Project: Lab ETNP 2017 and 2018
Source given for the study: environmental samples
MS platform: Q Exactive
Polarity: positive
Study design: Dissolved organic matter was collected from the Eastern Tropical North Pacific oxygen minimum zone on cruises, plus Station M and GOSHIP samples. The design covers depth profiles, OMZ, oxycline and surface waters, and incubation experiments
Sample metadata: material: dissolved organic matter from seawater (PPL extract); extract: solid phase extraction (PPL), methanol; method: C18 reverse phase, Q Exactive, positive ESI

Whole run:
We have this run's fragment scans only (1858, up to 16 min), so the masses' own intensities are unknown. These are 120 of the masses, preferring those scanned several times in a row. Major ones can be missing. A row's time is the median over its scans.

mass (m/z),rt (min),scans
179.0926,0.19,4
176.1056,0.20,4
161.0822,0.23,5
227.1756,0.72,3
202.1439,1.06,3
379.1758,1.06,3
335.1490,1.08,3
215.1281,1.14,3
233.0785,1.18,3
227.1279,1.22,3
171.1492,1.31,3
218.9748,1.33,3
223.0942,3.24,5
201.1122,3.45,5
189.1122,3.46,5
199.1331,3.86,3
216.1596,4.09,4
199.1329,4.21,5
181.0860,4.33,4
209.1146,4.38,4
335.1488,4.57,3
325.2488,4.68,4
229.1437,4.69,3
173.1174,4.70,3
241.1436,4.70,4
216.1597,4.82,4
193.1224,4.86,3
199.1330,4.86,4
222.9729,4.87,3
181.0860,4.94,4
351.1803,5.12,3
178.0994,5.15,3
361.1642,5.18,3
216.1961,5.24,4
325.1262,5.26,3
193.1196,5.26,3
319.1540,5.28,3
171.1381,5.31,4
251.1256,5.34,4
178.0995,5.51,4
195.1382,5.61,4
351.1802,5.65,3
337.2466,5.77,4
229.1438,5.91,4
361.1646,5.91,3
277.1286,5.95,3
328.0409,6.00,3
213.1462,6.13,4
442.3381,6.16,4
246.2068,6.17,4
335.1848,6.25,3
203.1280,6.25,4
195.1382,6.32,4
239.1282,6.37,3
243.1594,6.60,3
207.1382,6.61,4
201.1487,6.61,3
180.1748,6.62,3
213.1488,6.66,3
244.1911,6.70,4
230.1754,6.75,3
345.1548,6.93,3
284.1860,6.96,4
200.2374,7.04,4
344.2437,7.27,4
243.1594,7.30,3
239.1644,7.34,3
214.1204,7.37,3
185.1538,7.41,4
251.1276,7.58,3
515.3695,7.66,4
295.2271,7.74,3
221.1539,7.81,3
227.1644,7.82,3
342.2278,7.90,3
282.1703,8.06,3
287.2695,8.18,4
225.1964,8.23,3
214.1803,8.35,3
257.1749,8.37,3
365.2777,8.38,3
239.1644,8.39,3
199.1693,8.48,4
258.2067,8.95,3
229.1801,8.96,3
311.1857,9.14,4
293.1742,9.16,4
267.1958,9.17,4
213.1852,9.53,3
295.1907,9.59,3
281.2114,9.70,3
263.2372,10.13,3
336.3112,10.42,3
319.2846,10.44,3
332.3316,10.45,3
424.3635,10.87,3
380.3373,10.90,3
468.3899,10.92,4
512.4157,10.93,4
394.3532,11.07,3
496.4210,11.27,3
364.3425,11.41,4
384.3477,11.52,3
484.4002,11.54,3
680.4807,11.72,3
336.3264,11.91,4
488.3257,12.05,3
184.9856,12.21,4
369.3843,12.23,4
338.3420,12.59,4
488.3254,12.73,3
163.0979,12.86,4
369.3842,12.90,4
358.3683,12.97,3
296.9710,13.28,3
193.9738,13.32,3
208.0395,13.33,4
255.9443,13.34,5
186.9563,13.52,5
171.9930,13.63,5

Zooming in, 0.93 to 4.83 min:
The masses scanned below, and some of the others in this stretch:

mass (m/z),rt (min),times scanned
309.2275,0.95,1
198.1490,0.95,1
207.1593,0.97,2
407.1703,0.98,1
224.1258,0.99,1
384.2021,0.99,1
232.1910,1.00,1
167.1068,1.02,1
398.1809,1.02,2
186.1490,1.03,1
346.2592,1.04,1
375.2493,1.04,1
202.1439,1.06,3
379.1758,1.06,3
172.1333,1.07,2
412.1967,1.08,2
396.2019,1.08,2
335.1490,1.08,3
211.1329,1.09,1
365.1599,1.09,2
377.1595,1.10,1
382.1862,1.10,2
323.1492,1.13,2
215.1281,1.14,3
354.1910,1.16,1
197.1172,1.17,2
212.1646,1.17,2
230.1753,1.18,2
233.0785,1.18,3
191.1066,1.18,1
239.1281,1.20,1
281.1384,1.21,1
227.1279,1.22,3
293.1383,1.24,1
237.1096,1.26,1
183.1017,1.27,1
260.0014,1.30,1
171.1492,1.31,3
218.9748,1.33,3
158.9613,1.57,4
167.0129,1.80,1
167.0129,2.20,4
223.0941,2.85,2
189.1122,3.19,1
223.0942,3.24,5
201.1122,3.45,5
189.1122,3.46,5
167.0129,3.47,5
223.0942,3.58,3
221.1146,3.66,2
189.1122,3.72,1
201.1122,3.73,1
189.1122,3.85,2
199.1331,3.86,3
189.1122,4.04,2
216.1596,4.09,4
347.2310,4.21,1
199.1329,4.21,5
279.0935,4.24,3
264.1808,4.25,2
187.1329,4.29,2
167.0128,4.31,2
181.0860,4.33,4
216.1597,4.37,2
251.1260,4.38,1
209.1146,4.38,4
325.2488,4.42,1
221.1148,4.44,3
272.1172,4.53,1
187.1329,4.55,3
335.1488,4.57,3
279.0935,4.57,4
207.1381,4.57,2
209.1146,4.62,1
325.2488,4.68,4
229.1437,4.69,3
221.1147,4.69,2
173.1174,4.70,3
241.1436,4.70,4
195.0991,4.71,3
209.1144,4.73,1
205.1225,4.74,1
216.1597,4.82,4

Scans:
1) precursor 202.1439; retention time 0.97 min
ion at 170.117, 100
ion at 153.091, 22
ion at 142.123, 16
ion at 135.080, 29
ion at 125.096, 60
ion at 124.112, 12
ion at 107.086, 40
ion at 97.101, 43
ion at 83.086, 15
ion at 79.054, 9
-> Composition C10H20NO3+; not identified further. Likely class: Fatty Acyls.
Peak assignments: 79.054: C6H7+ | 83.086: C6H11+ | 97.101: C7H13+ | 107.086: C8H11+ | 124.112: C8H14N+ | 125.096: C8H13O+ | 135.080: C9H11O+ | 142.123: C8H16NO+ | 153.091: C9H13O2+ | 170.117: C9H16NO2+

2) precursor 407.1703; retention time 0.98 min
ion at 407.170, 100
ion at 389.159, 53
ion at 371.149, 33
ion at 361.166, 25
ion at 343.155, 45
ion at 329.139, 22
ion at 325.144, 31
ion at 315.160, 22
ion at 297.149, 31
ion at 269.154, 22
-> C21H27O8+; most likely C21H26O8 as [M+H]+. No structure assigned.
Peak assignments: 269.154: C18H21O2+ | 297.149: C19H21O3+ | 315.160: C19H23O4+ | 325.144: C20H21O4+ | 329.139: C19H21O5+ | 343.155: C20H23O5+ | 361.166: C20H25O6+ | 371.149: C21H23O6+ | 389.159: C21H25O7+ | 407.170: C21H27O8+ (precursor)

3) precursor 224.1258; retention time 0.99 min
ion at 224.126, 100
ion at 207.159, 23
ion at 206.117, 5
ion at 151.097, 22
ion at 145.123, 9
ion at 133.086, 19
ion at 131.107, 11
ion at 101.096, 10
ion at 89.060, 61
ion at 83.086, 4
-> C10H19NNaO3+; most likely C10H19NO3 as [M+Na]+. No structure assigned. This ion alone may not settle the call.
Peak assignments: 83.086: C6H11+ | 89.060: C4H9O2+ | 101.096: C6H13O+ | 131.107: C7H15O2+ | 133.086: C6H13O3+ | 145.123: C8H17O2+ | 224.126: C10H19NNaO3+ (precursor)

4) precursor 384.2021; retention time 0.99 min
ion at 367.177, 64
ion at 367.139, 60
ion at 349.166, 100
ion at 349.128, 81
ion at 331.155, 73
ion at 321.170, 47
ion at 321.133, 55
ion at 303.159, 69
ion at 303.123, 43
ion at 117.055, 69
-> C19H30NO7+; most likely C19H26O7 as [M+NH4]+. No structure assigned.
Peak assignments: 117.055: C5H9O3+ | 303.123: C17H19O5+ | 303.159: C18H23O4+ | 321.133: C17H21O6+ | 321.170: C18H25O5+ | 331.155: C19H23O5+ | 349.166: C19H25O6+ | 367.177: C19H27O7+

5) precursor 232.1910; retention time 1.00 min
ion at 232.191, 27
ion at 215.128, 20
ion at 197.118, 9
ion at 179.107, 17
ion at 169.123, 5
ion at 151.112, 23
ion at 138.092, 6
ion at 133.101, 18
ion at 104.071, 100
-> Ion formula probably C12H26NO3+.
Peak assignments: 104.071: C4H10NO2+ | 133.101: C10H13+ | 151.112: C10H15O+ | 169.123: C10H17O2+ | 232.191: C12H26NO3+ (precursor)

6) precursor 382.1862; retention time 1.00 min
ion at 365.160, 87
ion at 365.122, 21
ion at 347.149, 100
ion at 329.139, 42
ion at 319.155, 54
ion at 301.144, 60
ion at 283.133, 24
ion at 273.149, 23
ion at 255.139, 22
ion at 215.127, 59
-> C19H28NO7+; most likely C19H24O7 as [M+NH4]+. No structure assigned.
Peak assignments: 215.127: C11H19O4+ | 255.139: C17H19O2+ | 273.149: C17H21O3+ | 283.133: C18H19O3+ | 301.144: C18H21O4+ | 319.155: C18H23O5+ | 329.139: C19H21O5+ | 347.149: C19H23O6+ | 365.160: C19H25O7+

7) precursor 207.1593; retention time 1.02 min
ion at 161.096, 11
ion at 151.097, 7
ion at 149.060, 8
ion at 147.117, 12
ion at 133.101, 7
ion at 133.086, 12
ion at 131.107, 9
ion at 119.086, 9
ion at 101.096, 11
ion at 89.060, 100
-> Likely Triethylene glycol monobutyl ether, CCCCOCCOCCOCCO or a close isomer (C10H22O4, [M+H]+). Likely class: Organooxygen compounds.
Peak assignments: 89.060: C4H9O2+ | 101.096: C6H13O+ | 119.086: C9H11+ | 131.107: C7H15O2+ | 133.086: C6H13O3+ | 151.097: C6H15O4+
Ranked candidates for C10H22O4 [M+H]+: Triethylene glycol monobutyl ether, CCCCOCCOCCOCCO, p=0.14 | other, p=0.86

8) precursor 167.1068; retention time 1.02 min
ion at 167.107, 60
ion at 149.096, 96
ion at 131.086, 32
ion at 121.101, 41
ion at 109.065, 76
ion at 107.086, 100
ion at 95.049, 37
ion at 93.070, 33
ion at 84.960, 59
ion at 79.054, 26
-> Composition C10H15O2+; not identified further.
Peak assignments: 79.054: C6H7+ | 93.070: C7H9+ | 95.049: C6H7O+ | 107.086: C8H11+ | 109.065: C7H9O+ | 131.086: C10H11+ | 149.096: C10H13O+ | 167.107: C10H15O2+ (precursor)

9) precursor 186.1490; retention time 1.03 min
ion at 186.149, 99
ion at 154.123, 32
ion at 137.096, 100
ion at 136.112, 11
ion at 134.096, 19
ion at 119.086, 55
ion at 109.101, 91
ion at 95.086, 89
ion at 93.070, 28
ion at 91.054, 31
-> Composition C10H20NO2+; not identified further.
Peak assignments: 91.054: C7H7+ | 93.070: C7H9+ | 95.086: C7H11+ | 109.101: C8H13+ | 119.086: C9H11+ | 134.096: C9H12N+ | 136.112: C9H14N+ | 137.096: C9H13O+ | 154.123: C9H16NO+ | 186.149: C10H20NO2+ (precursor)

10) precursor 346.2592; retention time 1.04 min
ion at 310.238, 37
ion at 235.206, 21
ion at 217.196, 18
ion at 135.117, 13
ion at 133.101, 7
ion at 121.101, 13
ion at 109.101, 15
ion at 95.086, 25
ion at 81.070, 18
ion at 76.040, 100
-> C18H36NO5+; most likely C18H35NO5 as [M+H]+. No structure assigned.
Peak assignments: 76.040: C2H6NO2+ | 81.070: C6H9+ | 95.086: C7H11+ | 109.101: C8H13+ | 133.101: C10H13+ | 135.117: C10H15+ | 217.196: C16H25+ | 235.206: C16H27O+ | 310.238: C18H32NO3+

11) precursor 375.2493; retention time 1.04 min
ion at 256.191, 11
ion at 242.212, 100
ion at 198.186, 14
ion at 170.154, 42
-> Composition C18H35N2O6+; not identified further.
Peak assignments: 170.154: C10H20NO+ | 198.186: C12H24NO+ | 242.212: C14H28NO2+ | 256.191: C14H26NO3+

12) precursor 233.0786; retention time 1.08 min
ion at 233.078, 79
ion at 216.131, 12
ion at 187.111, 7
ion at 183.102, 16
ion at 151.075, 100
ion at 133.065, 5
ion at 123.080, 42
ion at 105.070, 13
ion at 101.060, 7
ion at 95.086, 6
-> Ion formula probably C11H14NaO4+.
Peak assignments: 95.086: C7H11+ | 101.060: C5H9O2+ | 105.070: C8H9+ | 123.080: C8H11O+ | 133.065: C9H9O+ | 151.075: C9H11O2+ | 233.078: C11H14NaO4+ (precursor)

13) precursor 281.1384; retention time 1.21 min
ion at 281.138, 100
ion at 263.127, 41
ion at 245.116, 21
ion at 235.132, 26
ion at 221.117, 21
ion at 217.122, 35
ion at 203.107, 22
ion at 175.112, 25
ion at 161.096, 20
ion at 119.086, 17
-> C15H21O5+; most likely C15H20O5 as [M+H]+. No structure assigned.
Peak assignments: 119.086: C9H11+ | 161.096: C11H13O+ | 175.112: C12H15O+ | 203.107: C13H15O2+ | 217.122: C14H17O2+ | 221.117: C13H17O3+ | 235.132: C14H19O3+ | 281.138: C15H21O5+ (precursor)

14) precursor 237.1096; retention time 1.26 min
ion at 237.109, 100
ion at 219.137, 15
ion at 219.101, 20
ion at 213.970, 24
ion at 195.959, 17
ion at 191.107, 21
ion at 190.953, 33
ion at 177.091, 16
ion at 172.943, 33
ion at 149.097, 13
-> Ion formula probably C11H18NaO4+. The call may need more than this one scan.

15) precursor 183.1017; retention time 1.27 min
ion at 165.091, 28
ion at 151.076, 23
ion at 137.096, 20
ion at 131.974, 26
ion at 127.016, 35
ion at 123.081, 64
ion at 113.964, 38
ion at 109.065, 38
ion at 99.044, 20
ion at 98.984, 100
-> C10H15O3+; most likely C10H14O3 as [M+H]+. No structure assigned.

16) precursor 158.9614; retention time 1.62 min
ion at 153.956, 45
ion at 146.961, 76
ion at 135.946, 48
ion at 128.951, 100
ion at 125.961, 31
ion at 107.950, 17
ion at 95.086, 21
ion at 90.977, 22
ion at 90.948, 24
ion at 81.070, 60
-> Likely salt cluster ion.

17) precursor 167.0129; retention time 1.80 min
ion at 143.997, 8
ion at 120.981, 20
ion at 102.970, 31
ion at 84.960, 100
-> Likely inorganic or metal-containing ion.

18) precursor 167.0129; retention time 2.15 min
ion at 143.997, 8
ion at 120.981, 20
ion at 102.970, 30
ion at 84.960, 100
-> Likely inorganic or metal-containing ion.

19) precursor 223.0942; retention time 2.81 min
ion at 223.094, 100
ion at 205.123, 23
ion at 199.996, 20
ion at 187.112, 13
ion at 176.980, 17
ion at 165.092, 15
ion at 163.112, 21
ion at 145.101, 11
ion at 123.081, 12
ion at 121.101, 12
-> Ion formula probably C10H16NaO4+.

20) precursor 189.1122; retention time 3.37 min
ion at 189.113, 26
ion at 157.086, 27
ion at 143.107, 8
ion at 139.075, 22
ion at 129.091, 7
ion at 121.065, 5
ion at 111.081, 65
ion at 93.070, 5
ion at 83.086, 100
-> [M+H]+ of C9H16O4; a weak lead is Suberic acid monomethyl ester, COC(=O)CCCCCCC(=O)O or something close to it.
Peak assignments: 83.086: C6H11+ | 93.070: C7H9+ | 111.081: C7H11O+ | 121.065: C8H9O+ | 129.091: C7H13O2+ | 139.075: C8H11O2+ | 143.107: C8H15O2+ | 157.086: C8H13O3+ | 189.113: C9H17O4+ (precursor)
Ranked candidates for C9H16O4 [M+H]+: Suberic acid monomethyl ester, COC(=O)CCCCCCC(=O)O, p=0.35 | Azelaic acid, O=C(O)CCCCCCCC(=O)O, p=0.10 | other, p=0.55

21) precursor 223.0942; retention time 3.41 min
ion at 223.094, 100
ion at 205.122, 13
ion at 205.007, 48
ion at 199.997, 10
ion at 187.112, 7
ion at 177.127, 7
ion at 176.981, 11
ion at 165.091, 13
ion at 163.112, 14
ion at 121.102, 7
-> C10H16NaO4+; most likely C10H16O4 as [M+Na]+. No structure assigned.

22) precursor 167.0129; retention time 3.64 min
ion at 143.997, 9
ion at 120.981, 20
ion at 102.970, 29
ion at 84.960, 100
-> Likely inorganic or metal-containing ion.

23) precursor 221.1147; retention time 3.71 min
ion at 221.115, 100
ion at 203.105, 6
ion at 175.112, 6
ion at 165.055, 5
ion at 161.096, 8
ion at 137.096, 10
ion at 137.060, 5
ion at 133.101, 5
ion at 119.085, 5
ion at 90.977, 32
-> C11H18NaO3+; most likely C11H18O3 as [M+Na]+. No structure assigned. This ion alone may not settle the call.
Peak assignments: 119.085: C9H11+ | 133.101: C10H13+ | 137.060: C8H9O2+ | 137.096: C9H13O+ | 161.096: C11H13O+ | 203.105: C11H16NaO2+ | 221.115: C11H18NaO3+ (precursor)

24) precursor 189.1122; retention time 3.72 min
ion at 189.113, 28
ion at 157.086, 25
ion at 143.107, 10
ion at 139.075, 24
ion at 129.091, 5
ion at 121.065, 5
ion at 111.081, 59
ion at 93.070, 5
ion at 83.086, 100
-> [M+H]+ of C9H16O4; a weak lead is Suberic acid monomethyl ester, COC(=O)CCCCCCC(=O)O or something close to it.
Peak assignments: 83.086: C6H11+ | 93.070: C7H9+ | 111.081: C7H11O+ | 121.065: C8H9O+ | 129.091: C7H13O2+ | 139.075: C8H11O2+ | 143.107: C8H15O2+ | 157.086: C8H13O3+ | 189.113: C9H17O4+ (precursor)
Ranked candidates for C9H16O4 [M+H]+: Suberic acid monomethyl ester, COC(=O)CCCCCCC(=O)O, p=0.35 | Azelaic acid, O=C(O)CCCCCCCC(=O)O, p=0.10 | other, p=0.55

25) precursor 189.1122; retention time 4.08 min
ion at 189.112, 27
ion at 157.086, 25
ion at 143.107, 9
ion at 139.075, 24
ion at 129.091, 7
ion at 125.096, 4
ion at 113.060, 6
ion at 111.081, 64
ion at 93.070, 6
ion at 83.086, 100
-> [M+H]+ of C9H16O4; a weak lead is Suberic acid monomethyl ester, COC(=O)CCCCCCC(=O)O or something close to it.
Peak assignments: 83.086: C6H11+ | 93.070: C7H9+ | 111.081: C7H11O+ | 113.060: C6H9O2+ | 125.096: C8H13O+ | 129.091: C7H13O2+ | 139.075: C8H11O2+ | 143.107: C8H15O2+ | 157.086: C8H13O3+ | 189.112: C9H17O4+ (precursor)
Ranked candidates for C9H16O4 [M+H]+: Suberic acid monomethyl ester, COC(=O)CCCCCCC(=O)O, p=0.35 | Azelaic acid, O=C(O)CCCCCCCC(=O)O, p=0.10 | other, p=0.55

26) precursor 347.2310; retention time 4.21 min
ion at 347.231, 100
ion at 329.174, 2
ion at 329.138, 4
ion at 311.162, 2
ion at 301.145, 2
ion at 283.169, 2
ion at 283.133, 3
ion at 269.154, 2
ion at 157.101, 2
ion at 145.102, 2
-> Composition C18H32N2NaO3+; not identified further. This ion alone may not settle the call.

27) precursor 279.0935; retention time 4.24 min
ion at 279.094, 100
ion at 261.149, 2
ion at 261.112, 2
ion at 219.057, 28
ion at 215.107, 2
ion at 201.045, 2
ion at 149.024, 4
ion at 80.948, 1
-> Ion formula probably C18H16OP+. This scan alone may not settle the call.

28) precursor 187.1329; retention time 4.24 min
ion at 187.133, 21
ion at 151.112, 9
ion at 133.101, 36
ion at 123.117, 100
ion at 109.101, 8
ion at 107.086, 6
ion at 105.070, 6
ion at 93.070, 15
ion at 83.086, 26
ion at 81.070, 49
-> C10H19O3+; most likely C10H18O3 as [M+H]+. No structure assigned.
Peak assignments: 81.070: C6H9+ | 83.086: C6H11+ | 93.070: C7H9+ | 105.070: C8H9+ | 107.086: C8H11+ | 109.101: C8H13+ | 123.117: C9H15+ | 133.101: C10H13+ | 151.112: C10H15O+ | 187.133: C10H19O3+ (precursor)

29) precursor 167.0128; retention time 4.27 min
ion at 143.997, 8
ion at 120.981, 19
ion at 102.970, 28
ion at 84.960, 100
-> Likely inorganic or metal-containing ion.

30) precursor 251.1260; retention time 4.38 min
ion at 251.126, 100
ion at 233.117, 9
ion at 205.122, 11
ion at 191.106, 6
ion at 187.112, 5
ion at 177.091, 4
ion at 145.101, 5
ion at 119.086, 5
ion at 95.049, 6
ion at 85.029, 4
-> C12H20NaO4+; most likely C12H20O4 as [M+Na]+. No structure assigned.
Peak assignments: 85.029: C4H5O2+ | 95.049: C6H7O+ | 119.086: C9H11+ | 145.101: C11H13+ | 177.091: C11H13O2+ | 191.106: C12H15O2+ | 251.126: C12H20NaO4+ (precursor)

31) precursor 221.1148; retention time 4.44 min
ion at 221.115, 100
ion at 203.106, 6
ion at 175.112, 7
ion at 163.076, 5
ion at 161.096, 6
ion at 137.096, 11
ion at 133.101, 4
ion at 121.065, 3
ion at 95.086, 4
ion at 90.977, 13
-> C11H18NaO3+; most likely C11H18O3 as [M+Na]+. No structure assigned. This ion alone may not settle the call.
Peak assignments: 95.086: C7H11+ | 121.065: C8H9O+ | 133.101: C10H13+ | 137.096: C9H13O+ | 161.096: C11H13O+ | 221.115: C11H18NaO3+ (precursor)

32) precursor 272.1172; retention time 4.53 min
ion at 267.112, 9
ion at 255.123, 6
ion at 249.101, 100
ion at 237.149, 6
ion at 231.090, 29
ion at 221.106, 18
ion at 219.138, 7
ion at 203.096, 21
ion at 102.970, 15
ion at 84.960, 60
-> Likely calcium adduct ion: CaC11H22NO4+.

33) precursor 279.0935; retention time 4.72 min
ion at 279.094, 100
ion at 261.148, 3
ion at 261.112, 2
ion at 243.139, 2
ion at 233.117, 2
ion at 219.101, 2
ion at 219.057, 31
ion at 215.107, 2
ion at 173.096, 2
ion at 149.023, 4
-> Ion formula probably C18H16OP+. This scan alone may not settle the call.

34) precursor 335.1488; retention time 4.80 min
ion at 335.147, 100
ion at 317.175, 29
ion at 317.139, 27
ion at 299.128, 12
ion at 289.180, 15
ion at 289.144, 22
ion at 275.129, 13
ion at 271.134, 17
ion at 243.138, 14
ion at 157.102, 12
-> C18H23O6+; most likely C18H22O6 as [M+H]+. No structure assigned.
Peak assignments: 157.102: C12H13+ | 243.138: C16H19O2+ | 271.134: C17H19O3+ | 275.129: C16H19O4+ | 289.144: C17H21O4+ | 299.128: C18H19O4+ | 317.139: C18H21O5+ | 335.147: C18H23O6+ (precursor)

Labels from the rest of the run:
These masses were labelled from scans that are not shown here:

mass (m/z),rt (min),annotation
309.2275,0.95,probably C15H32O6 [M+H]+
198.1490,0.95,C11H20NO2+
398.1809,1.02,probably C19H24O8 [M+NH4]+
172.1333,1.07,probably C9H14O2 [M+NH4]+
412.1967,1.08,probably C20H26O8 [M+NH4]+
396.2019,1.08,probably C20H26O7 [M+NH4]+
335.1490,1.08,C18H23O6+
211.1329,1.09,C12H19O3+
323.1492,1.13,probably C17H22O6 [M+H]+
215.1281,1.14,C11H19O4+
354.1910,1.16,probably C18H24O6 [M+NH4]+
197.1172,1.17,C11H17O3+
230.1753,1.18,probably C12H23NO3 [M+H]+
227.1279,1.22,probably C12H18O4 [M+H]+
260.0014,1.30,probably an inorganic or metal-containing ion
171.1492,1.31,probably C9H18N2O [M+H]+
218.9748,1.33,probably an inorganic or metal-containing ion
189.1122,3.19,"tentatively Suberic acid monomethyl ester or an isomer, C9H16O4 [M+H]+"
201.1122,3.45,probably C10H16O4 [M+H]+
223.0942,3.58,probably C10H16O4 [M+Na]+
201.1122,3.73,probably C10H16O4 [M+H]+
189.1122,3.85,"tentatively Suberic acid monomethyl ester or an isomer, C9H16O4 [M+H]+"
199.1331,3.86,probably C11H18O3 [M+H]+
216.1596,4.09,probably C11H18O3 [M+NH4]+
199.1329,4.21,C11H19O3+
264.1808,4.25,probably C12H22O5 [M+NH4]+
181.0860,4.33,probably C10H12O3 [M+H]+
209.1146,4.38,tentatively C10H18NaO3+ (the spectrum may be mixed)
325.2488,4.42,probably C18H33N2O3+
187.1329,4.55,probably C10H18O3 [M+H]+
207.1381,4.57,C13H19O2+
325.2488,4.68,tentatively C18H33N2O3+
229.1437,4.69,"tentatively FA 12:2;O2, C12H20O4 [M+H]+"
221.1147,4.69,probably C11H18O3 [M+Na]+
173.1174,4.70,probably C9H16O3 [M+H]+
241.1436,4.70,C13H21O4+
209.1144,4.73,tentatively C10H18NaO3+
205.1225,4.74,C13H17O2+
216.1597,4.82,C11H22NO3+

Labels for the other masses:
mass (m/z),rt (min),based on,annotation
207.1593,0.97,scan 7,"likely Triethylene glycol monobutyl ether or an isomer, C10H22O4 [M+H]+, usually a lab contaminant"
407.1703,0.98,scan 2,probably C21H26O8 [M+H]+
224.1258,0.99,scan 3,probably C10H19NO3 [M+Na]+
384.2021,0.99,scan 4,probably C19H26O7 [M+NH4]+
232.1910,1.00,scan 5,tentatively C12H26NO3+
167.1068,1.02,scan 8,C10H15O2+
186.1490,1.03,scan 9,C10H20NO2+
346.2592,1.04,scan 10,probably C18H35NO5 [M+H]+
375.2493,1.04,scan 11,C18H35N2O6+
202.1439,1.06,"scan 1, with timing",probably [M+H]+ of the molecule that gives 224.1258 (C10H19NO3)
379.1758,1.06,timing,probably [M+H]+ of the molecule that gives 396.2019 (C20H26O7)
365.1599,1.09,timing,probably [M+H]+ of the molecule that gives 382.1862 (C19H24O7)
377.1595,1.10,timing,probably [M+H-H2O]+ of the molecule that gives 412.1967 (C20H26O8)
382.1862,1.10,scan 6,probably C19H24O7 [M+NH4]+
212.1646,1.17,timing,probably [M+H-H2O]+ of the molecule that gives 230.1753 (C12H23NO3)
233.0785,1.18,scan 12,tentatively C11H14NaO4+
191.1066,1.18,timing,probably [M+H-2H2O]+ of the molecule that gives 227.1279 (C12H18O4)
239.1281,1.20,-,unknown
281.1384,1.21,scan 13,probably C15H20O5 [M+H]+
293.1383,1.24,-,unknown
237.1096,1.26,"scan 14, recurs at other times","tentatively C11H18NaO4+ (perhaps background, or a peak's tail)"
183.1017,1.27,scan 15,probably C10H14O3 [M+H]+
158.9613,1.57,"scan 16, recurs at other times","probably a salt cluster ion (perhaps background, or a peak's tail)"
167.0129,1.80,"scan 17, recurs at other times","probably an inorganic or metal-containing ion (perhaps background, or a peak's tail)"
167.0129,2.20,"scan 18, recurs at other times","probably an inorganic or metal-containing ion (perhaps background, or a peak's tail)"
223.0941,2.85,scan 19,tentatively C10H16NaO4+
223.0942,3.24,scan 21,probably C10H16O4 [M+Na]+
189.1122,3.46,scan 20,"tentatively Suberic acid monomethyl ester or an isomer, C9H16O4 [M+H]+"
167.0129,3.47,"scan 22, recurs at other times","probably an inorganic or metal-containing ion (perhaps background, or a peak's tail)"
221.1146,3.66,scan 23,probably C11H18O3 [M+Na]+
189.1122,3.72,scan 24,"tentatively Suberic acid monomethyl ester or an isomer, C9H16O4 [M+H]+"
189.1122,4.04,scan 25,"tentatively Suberic acid monomethyl ester or an isomer, C9H16O4 [M+H]+"
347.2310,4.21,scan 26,probably C18H32N2NaO3+
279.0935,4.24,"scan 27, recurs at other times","tentatively C18H16OP+ (perhaps background, or a peak's tail)"
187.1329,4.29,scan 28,probably C10H18O3 [M+H]+
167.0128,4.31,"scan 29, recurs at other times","probably an inorganic or metal-containing ion (perhaps background, or a peak's tail)"
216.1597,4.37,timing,probably [M+NH4]+ of the molecule that gives 221.1148 (C11H18O3)
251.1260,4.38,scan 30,probably C12H20O4 [M+Na]+
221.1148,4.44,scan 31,probably C11H18O3 [M+Na]+
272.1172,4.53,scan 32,probably a calcium adduct ion
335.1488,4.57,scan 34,probably C18H22O6 [M+H]+
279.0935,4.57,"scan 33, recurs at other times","tentatively C18H16OP+ (perhaps background, or a peak's tail)"
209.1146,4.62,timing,probably [M+Na]+ of the molecule that gives 187.1329 (C10H18O3)
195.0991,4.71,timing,probably [M+Na]+ of the molecule that gives 173.1174 (C9H16O3)

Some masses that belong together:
- At 0.99 min, 2 masses probably come from one molecule, C10H19NO3: 224.1258 [M+Na]+ and 202.1439 [M+H]+.
- At 1.08 min, 2 masses probably come from one molecule, C20H26O8: 412.1967 [M+NH4]+ and 377.1595 [M+H-H2O]+.
- At 1.08 min, 2 masses probably come from one molecule, C20H26O7: 396.2019 [M+NH4]+ and 379.1758 [M+H]+.
- At 1.10 min, 2 masses probably come from one molecule, C19H24O7: 382.1862 [M+NH4]+ and 365.1599 [M+H]+.
- At 1.18 min, 2 masses probably come from one molecule, C12H23NO3: 230.1753 [M+H]+ and 212.1646 [M+H-H2O]+.
- At 1.22 min, 2 masses probably come from one molecule, C12H18O4: 227.1279 [M+H]+ and 191.1066 [M+H-2H2O]+.
- At 4.44 min, 2 masses probably come from one molecule, C11H18O3: 221.1148 [M+Na]+ and 216.1597 [M+NH4]+.
- At 4.55 min, 2 masses probably come from one molecule, C10H18O3: 187.1329 [M+H]+ and 209.1146 [M+Na]+.
- At 4.70 min, 2 masses probably come from one molecule, C9H16O3: 173.1174 [M+H]+ and 195.0991 [M+Na]+.